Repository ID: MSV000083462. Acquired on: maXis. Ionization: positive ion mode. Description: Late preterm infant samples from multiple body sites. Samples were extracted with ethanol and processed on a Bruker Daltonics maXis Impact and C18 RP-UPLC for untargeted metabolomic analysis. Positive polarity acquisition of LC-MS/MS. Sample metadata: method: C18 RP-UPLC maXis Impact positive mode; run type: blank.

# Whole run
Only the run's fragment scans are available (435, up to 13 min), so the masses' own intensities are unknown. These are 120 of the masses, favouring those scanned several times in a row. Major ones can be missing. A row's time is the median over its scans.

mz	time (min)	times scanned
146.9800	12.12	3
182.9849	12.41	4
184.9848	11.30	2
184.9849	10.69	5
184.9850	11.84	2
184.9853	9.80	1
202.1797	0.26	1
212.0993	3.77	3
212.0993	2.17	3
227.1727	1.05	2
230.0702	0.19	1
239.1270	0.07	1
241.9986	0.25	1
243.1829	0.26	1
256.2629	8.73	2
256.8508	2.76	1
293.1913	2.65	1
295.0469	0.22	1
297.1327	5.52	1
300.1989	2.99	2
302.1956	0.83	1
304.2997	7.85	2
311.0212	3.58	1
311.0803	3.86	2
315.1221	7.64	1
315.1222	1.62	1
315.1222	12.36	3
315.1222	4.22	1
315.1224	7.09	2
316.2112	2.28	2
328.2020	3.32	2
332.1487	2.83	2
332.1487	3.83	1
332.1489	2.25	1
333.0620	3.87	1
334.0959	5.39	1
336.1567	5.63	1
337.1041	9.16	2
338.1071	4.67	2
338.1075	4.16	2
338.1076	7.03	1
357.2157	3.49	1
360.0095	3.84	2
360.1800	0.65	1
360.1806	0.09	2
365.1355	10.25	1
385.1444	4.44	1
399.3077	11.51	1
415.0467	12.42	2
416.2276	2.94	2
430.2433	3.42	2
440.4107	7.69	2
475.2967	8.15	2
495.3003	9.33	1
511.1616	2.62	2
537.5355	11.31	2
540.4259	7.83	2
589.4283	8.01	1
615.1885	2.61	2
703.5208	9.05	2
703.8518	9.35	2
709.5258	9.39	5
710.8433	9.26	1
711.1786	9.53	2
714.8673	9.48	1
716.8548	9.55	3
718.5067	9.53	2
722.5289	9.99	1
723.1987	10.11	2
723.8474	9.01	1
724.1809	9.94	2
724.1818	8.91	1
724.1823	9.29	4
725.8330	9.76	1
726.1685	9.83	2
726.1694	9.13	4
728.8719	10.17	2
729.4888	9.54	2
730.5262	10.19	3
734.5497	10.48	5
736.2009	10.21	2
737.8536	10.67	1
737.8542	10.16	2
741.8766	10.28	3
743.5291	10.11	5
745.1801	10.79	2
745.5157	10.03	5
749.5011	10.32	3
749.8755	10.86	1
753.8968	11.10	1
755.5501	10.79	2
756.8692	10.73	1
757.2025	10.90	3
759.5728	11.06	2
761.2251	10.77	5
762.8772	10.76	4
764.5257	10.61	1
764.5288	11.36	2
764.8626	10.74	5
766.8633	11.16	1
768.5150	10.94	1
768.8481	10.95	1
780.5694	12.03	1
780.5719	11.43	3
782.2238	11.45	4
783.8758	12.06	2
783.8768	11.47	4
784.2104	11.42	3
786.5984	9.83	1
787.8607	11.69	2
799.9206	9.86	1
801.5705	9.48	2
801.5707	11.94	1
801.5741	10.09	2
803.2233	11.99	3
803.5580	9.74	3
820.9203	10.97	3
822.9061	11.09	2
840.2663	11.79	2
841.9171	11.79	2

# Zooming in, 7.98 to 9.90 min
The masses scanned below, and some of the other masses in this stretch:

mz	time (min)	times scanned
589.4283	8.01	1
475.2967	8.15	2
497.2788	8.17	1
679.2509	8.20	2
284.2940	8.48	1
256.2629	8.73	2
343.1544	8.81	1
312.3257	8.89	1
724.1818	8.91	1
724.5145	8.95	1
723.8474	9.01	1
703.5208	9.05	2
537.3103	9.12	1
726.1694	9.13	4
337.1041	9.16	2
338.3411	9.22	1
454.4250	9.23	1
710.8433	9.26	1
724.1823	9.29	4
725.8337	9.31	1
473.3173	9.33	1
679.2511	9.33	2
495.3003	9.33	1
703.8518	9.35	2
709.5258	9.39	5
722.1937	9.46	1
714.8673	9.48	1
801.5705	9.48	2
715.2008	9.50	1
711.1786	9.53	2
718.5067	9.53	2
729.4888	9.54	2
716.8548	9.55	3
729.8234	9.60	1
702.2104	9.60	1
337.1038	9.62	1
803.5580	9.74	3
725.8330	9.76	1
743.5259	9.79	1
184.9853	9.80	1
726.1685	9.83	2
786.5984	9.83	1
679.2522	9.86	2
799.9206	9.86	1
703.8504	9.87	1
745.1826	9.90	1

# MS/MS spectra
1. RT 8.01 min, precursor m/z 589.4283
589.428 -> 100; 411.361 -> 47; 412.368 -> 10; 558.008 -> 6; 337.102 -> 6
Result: Ion formula probably C30H62NaO9+. This ion alone may not settle the call. Estimated probability 0.66.

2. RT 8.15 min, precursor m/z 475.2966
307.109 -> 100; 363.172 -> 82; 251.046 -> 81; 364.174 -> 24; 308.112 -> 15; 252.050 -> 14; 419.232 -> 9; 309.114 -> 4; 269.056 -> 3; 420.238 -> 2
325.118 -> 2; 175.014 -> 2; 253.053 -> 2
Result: Tentatively bis(2,4-ditert-butylphenyl) hydrogen phosphate, CC(C)(C)c1ccc(OP(=O)(O)Oc2ccc(C(C)(C)C)cc2C(C)(C)C)c(C(C)(C)C)c1 (C28H43O4P, [M+H]+). Estimated probability 0.57. Likely class: Organic phosphoric acids and derivatives.
Chance of each structure for C28H43O4P [M+H]+:
bis(2,4-ditert-butylphenyl) hydrogen phosphate, CC(C)(C)c1ccc(OP(=O)(O)Oc2ccc(C(C)(C)C)cc2C(C)(C)C)c(C(C)(C)C)c1: 0.57
none of these: 0.43
Peak assignments:
251.046 C12H12O4P+
307.109 C16H20O4P+
363.172 C20H28O4P+
419.232 C24H36O4P+ loss of C4H8

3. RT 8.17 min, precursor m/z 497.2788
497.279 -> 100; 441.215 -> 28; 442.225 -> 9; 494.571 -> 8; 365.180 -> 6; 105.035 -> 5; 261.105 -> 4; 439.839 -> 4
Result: Appears at about the same time as scan 2, and together they fit one molecule, C28H43O4P, as [M+H]+ there and [M+Na]+ here. Tentatively bis(2,4-ditert-butylphenyl) hydrogen phosphate, CC(C)(C)c1ccc(OP(=O)(O)Oc2ccc(C(C)(C)C)cc2C(C)(C)C)c(C(C)(C)C)c1 (C28H43O4P, [M+Na]+). This ion alone may not settle the call. Estimated probability 0.54.
Peak assignments:
105.035 C7H5O+
441.215 C24H35NaO4P+ loss of C4H8
497.279 C28H43NaO4P+ (precursor)

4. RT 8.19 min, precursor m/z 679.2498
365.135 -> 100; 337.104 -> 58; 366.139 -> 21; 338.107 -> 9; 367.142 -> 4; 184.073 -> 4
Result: Formula candidates: C29H43O18+, score 0.09. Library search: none.

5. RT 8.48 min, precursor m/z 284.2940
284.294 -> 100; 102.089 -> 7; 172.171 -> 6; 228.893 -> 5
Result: Ion formula probably C18H38NO+.

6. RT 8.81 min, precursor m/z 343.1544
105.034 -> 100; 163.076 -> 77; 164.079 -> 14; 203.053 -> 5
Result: Tentatively Di(propylene glycol) dibenzoate, CC(COCC(C)OC(=O)c1ccccc1)OC(=O)c1ccccc1 (C20H22O5, [M+H]+). Estimated probability 0.60.
Chance of each structure for C20H22O5 [M+H]+:
Di(propylene glycol) dibenzoate, CC(COCC(C)OC(=O)c1ccccc1)OC(=O)c1ccccc1: 0.60
2-(2-benzoyloxypropoxy)propyl benzoate, CC(COC(=O)c1ccccc1)OCC(C)OC(=O)c1ccccc1: 0.11
3-(3-benzoyloxypropoxy)propyl benzoate, O=C(OCCCOCCCOC(=O)c1ccccc1)c1ccccc1: 0.10
2-(1-benzoyloxypropan-2-yloxy)propyl benzoate, CC(COC(=O)c1ccccc1)OC(C)COC(=O)c1ccccc1: 0.09
none of these: 0.10
Peak assignments:
105.034 C7H5O+
163.076 C10H11O2+

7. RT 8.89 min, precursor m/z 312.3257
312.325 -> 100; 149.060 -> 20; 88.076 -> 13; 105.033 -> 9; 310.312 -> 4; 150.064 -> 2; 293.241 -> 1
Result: Composition C20H42NO+; not identified further. A better scan would help confirm this.

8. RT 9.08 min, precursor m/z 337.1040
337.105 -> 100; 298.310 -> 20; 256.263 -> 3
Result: Ion formula probably C18H18NaO5+. A better scan would help confirm this.

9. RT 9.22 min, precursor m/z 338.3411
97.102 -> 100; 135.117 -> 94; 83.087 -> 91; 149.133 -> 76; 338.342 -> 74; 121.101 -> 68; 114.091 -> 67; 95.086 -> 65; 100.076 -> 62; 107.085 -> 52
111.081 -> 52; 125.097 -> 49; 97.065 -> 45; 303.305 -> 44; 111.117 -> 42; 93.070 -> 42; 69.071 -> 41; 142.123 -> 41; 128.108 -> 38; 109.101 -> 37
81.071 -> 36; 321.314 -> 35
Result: Likely formula C22H43NO ([M+H]+, ion C22H44NO+). Estimated probability 0.96.
Peak assignments:
69.071 C5H9+
81.071 C6H9+
83.087 C6H11+
93.070 C7H9+
95.086 C7H11+
97.065 C6H9O+
97.102 C7H13+
100.076 C5H10NO+
107.085 C8H11+
109.101 C8H13+
111.081 C7H11O+
111.117 C8H15+
114.091 C6H12NO+
121.101 C9H13+
125.097 C8H13O+
128.108 C7H14NO+
135.117 C10H15+
142.123 C8H16NO+
149.133 C11H17+
303.305 C22H39+ loss of H2O + NH3
321.314 C22H41O+ loss of NH3
338.342 C22H44NO+ (precursor)

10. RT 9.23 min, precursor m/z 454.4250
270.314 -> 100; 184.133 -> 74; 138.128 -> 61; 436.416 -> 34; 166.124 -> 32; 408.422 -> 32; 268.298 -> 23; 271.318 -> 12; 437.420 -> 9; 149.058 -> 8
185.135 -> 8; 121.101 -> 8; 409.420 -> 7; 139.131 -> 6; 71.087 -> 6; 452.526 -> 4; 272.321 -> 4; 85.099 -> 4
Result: [M+H]+ of C28H55NO3; a weak lead is 10-(octadecylamino)-10-oxodecanoic acid, CCCCCCCCCCCCCCCCCCNC(=O)CCCCCCCCC(=O)O or something close to it. Estimated probability 0.69.
Peak assignments:
71.087 C5H11+
121.101 C9H13+
138.128 C9H16N+
166.124 C10H16NO+
184.133 C10H18NO2+
268.298 C18H38N+
270.314 C18H40N+
408.422 C27H54NO+ loss of CH2O2
436.416 C28H54NO2+ loss of H2O

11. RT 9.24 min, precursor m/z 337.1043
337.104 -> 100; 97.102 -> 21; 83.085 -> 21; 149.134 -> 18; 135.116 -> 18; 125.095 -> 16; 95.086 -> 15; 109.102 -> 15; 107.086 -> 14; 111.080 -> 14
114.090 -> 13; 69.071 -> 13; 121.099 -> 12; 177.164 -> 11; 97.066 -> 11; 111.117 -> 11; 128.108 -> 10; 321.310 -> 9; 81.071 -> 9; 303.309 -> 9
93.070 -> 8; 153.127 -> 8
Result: Ion formula probably C18H18NaO5+. A better scan would help confirm this.

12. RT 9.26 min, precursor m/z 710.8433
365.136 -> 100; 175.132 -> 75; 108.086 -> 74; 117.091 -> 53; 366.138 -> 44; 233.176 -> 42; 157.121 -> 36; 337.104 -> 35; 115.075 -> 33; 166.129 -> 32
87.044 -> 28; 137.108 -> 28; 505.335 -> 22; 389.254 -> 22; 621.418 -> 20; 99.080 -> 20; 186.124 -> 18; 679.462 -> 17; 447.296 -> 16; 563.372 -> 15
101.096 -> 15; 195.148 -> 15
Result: By mass alone: 137.108 C8H13N2+, 87.044 C4H7O2+. Formula: undetermined. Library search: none.

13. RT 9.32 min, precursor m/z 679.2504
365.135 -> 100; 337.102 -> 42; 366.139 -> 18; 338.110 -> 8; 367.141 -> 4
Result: Formula candidates: C29H43O18+, score 0.08. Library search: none.

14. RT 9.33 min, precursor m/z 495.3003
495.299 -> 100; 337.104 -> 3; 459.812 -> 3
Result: Composition C29H45NaO3P+; not identified further. This ion alone may not settle the call.

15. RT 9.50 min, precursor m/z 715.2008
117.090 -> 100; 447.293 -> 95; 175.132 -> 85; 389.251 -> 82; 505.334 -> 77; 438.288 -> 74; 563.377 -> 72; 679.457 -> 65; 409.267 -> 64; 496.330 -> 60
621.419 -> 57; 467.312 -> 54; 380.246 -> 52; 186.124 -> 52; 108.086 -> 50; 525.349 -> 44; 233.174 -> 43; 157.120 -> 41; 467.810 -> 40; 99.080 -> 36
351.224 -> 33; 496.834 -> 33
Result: Formula: undetermined. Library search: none.

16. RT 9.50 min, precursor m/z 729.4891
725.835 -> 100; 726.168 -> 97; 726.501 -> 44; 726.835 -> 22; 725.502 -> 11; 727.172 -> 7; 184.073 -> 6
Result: Ion formula probably C41H71NaO7P+. This ion alone may not settle the call. Some main peaks are unassigned, so the spectrum may be mixed.

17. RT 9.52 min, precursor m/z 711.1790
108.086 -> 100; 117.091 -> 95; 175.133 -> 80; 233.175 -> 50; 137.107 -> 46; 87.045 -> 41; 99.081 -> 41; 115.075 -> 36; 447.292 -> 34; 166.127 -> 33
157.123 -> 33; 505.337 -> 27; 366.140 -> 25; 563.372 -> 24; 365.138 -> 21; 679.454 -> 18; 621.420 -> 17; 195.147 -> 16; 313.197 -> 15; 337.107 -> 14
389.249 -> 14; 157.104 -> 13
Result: By mass alone: 87.045 C4H7O2+. Formula: undetermined. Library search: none.

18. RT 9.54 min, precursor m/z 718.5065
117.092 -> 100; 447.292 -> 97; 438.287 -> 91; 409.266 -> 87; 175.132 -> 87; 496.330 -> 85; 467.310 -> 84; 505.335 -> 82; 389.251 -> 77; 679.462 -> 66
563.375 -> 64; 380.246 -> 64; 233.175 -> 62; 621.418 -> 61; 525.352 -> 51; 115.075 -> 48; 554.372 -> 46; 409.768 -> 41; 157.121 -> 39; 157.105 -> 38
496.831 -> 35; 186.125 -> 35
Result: Formula candidates: C38H73NO9P+, score 0.19. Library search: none.

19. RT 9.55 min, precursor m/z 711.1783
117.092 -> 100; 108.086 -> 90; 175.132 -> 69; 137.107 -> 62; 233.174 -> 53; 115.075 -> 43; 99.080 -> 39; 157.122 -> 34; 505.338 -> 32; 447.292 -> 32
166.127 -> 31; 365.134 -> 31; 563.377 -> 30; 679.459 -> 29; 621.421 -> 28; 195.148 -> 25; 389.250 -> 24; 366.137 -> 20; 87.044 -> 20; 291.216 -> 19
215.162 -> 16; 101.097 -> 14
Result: By mass alone: 87.044 C4H7O2+. Formula: undetermined. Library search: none.

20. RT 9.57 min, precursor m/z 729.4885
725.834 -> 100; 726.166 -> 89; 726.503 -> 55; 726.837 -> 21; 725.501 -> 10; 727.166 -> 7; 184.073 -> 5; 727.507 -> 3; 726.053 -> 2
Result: Ion formula probably C41H71NaO7P+. This ion alone may not settle the call. Some main peaks are unassigned, so the spectrum may be mixed.

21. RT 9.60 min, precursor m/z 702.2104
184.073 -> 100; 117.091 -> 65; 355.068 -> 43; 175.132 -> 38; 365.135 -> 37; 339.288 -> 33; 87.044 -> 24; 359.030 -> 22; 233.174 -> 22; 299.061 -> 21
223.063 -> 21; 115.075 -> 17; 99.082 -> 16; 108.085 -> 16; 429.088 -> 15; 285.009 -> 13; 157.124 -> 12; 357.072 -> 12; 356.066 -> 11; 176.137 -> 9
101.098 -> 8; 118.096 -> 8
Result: Reads as siloxane background ion. A better scan would help confirm this. Estimated probability 0.92.

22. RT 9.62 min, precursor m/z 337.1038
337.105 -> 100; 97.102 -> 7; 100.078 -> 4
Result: Ion formula probably C18H18NaO5+. A better scan would help confirm this. Estimated probability 0.70.
Peak assignments:
97.102 C7H13+
337.105 C18H18NaO5+ (precursor)

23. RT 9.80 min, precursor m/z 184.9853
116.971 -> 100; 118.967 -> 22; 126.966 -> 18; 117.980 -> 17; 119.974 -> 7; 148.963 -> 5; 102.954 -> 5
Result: Reads as inorganic or metal-containing ion. Estimated probability 0.80.

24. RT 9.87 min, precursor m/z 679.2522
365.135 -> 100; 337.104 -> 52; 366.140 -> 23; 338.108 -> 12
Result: Formula candidates: C40H39O10+, score 0.17. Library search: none.

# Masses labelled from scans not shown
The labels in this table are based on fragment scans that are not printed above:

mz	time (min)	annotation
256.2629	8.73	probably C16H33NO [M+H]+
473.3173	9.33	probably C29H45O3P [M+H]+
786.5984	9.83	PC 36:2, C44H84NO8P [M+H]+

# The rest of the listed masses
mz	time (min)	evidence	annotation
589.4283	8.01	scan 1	tentatively C30H62NaO9+
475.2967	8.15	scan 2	tentatively bis(2,4-ditert-butylphenyl) hydrogen phosphate, C28H43O4P [M+H]+, usually a lab contaminant
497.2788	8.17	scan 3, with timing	probably [M+Na]+ of the molecule that gives 475.2967 (C28H43O4P), usually a lab contaminant
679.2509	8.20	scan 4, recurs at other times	no label (perhaps background, or a peak's tail)
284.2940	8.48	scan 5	tentatively C18H38NO+
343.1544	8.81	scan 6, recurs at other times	tentatively Di(propylene glycol) dibenzoate, C20H22O5 [M+H]+, usually a lab contaminant (perhaps background, or a peak's tail)
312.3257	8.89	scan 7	probably C20H42NO+
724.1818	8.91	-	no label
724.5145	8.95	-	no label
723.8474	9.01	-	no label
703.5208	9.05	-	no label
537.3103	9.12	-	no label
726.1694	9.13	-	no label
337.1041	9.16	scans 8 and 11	tentatively C18H18NaO5+
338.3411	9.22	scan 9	probably C22H43NO [M+H]+
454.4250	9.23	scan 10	tentatively 10-(octadecylamino)-10-oxodecanoic acid or an isomer, C28H55NO3 [M+H]+, usually a lab contaminant
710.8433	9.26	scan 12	no label
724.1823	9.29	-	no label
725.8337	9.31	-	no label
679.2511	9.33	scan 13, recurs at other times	no label (perhaps background, or a peak's tail)
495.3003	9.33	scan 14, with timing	probably [M+Na]+ of the molecule that gives 473.3173 (C29H45O3P)
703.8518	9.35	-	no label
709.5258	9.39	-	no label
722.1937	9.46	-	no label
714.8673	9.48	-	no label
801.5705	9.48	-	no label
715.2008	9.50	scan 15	no label
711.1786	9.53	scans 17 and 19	no label
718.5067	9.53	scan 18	no label
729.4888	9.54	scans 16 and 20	tentatively C41H71NaO7P+ (the spectrum may be mixed)
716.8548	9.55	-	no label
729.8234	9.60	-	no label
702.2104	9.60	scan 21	probably a siloxane background ion
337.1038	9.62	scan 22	tentatively C18H18NaO5+
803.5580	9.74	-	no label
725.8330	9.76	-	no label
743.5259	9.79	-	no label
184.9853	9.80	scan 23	probably an inorganic or metal-containing ion
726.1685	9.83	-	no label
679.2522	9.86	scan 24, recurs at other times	no label (perhaps background, or a peak's tail)
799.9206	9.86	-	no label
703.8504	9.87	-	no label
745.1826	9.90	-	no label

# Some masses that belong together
- At 8.15 min, 2 masses probably come from one molecule, tentatively bis(2,4-ditert-butylphenyl) hydrogen phosphate (C28H43O4P), usually a lab contaminant: 475.2967 [M+H]+ and 497.2788 [M+Na]+.
- At 9.33 min, 2 masses probably come from one molecule, C29H45O3P: 473.3173 [M+H]+ and 495.3003 [M+Na]+.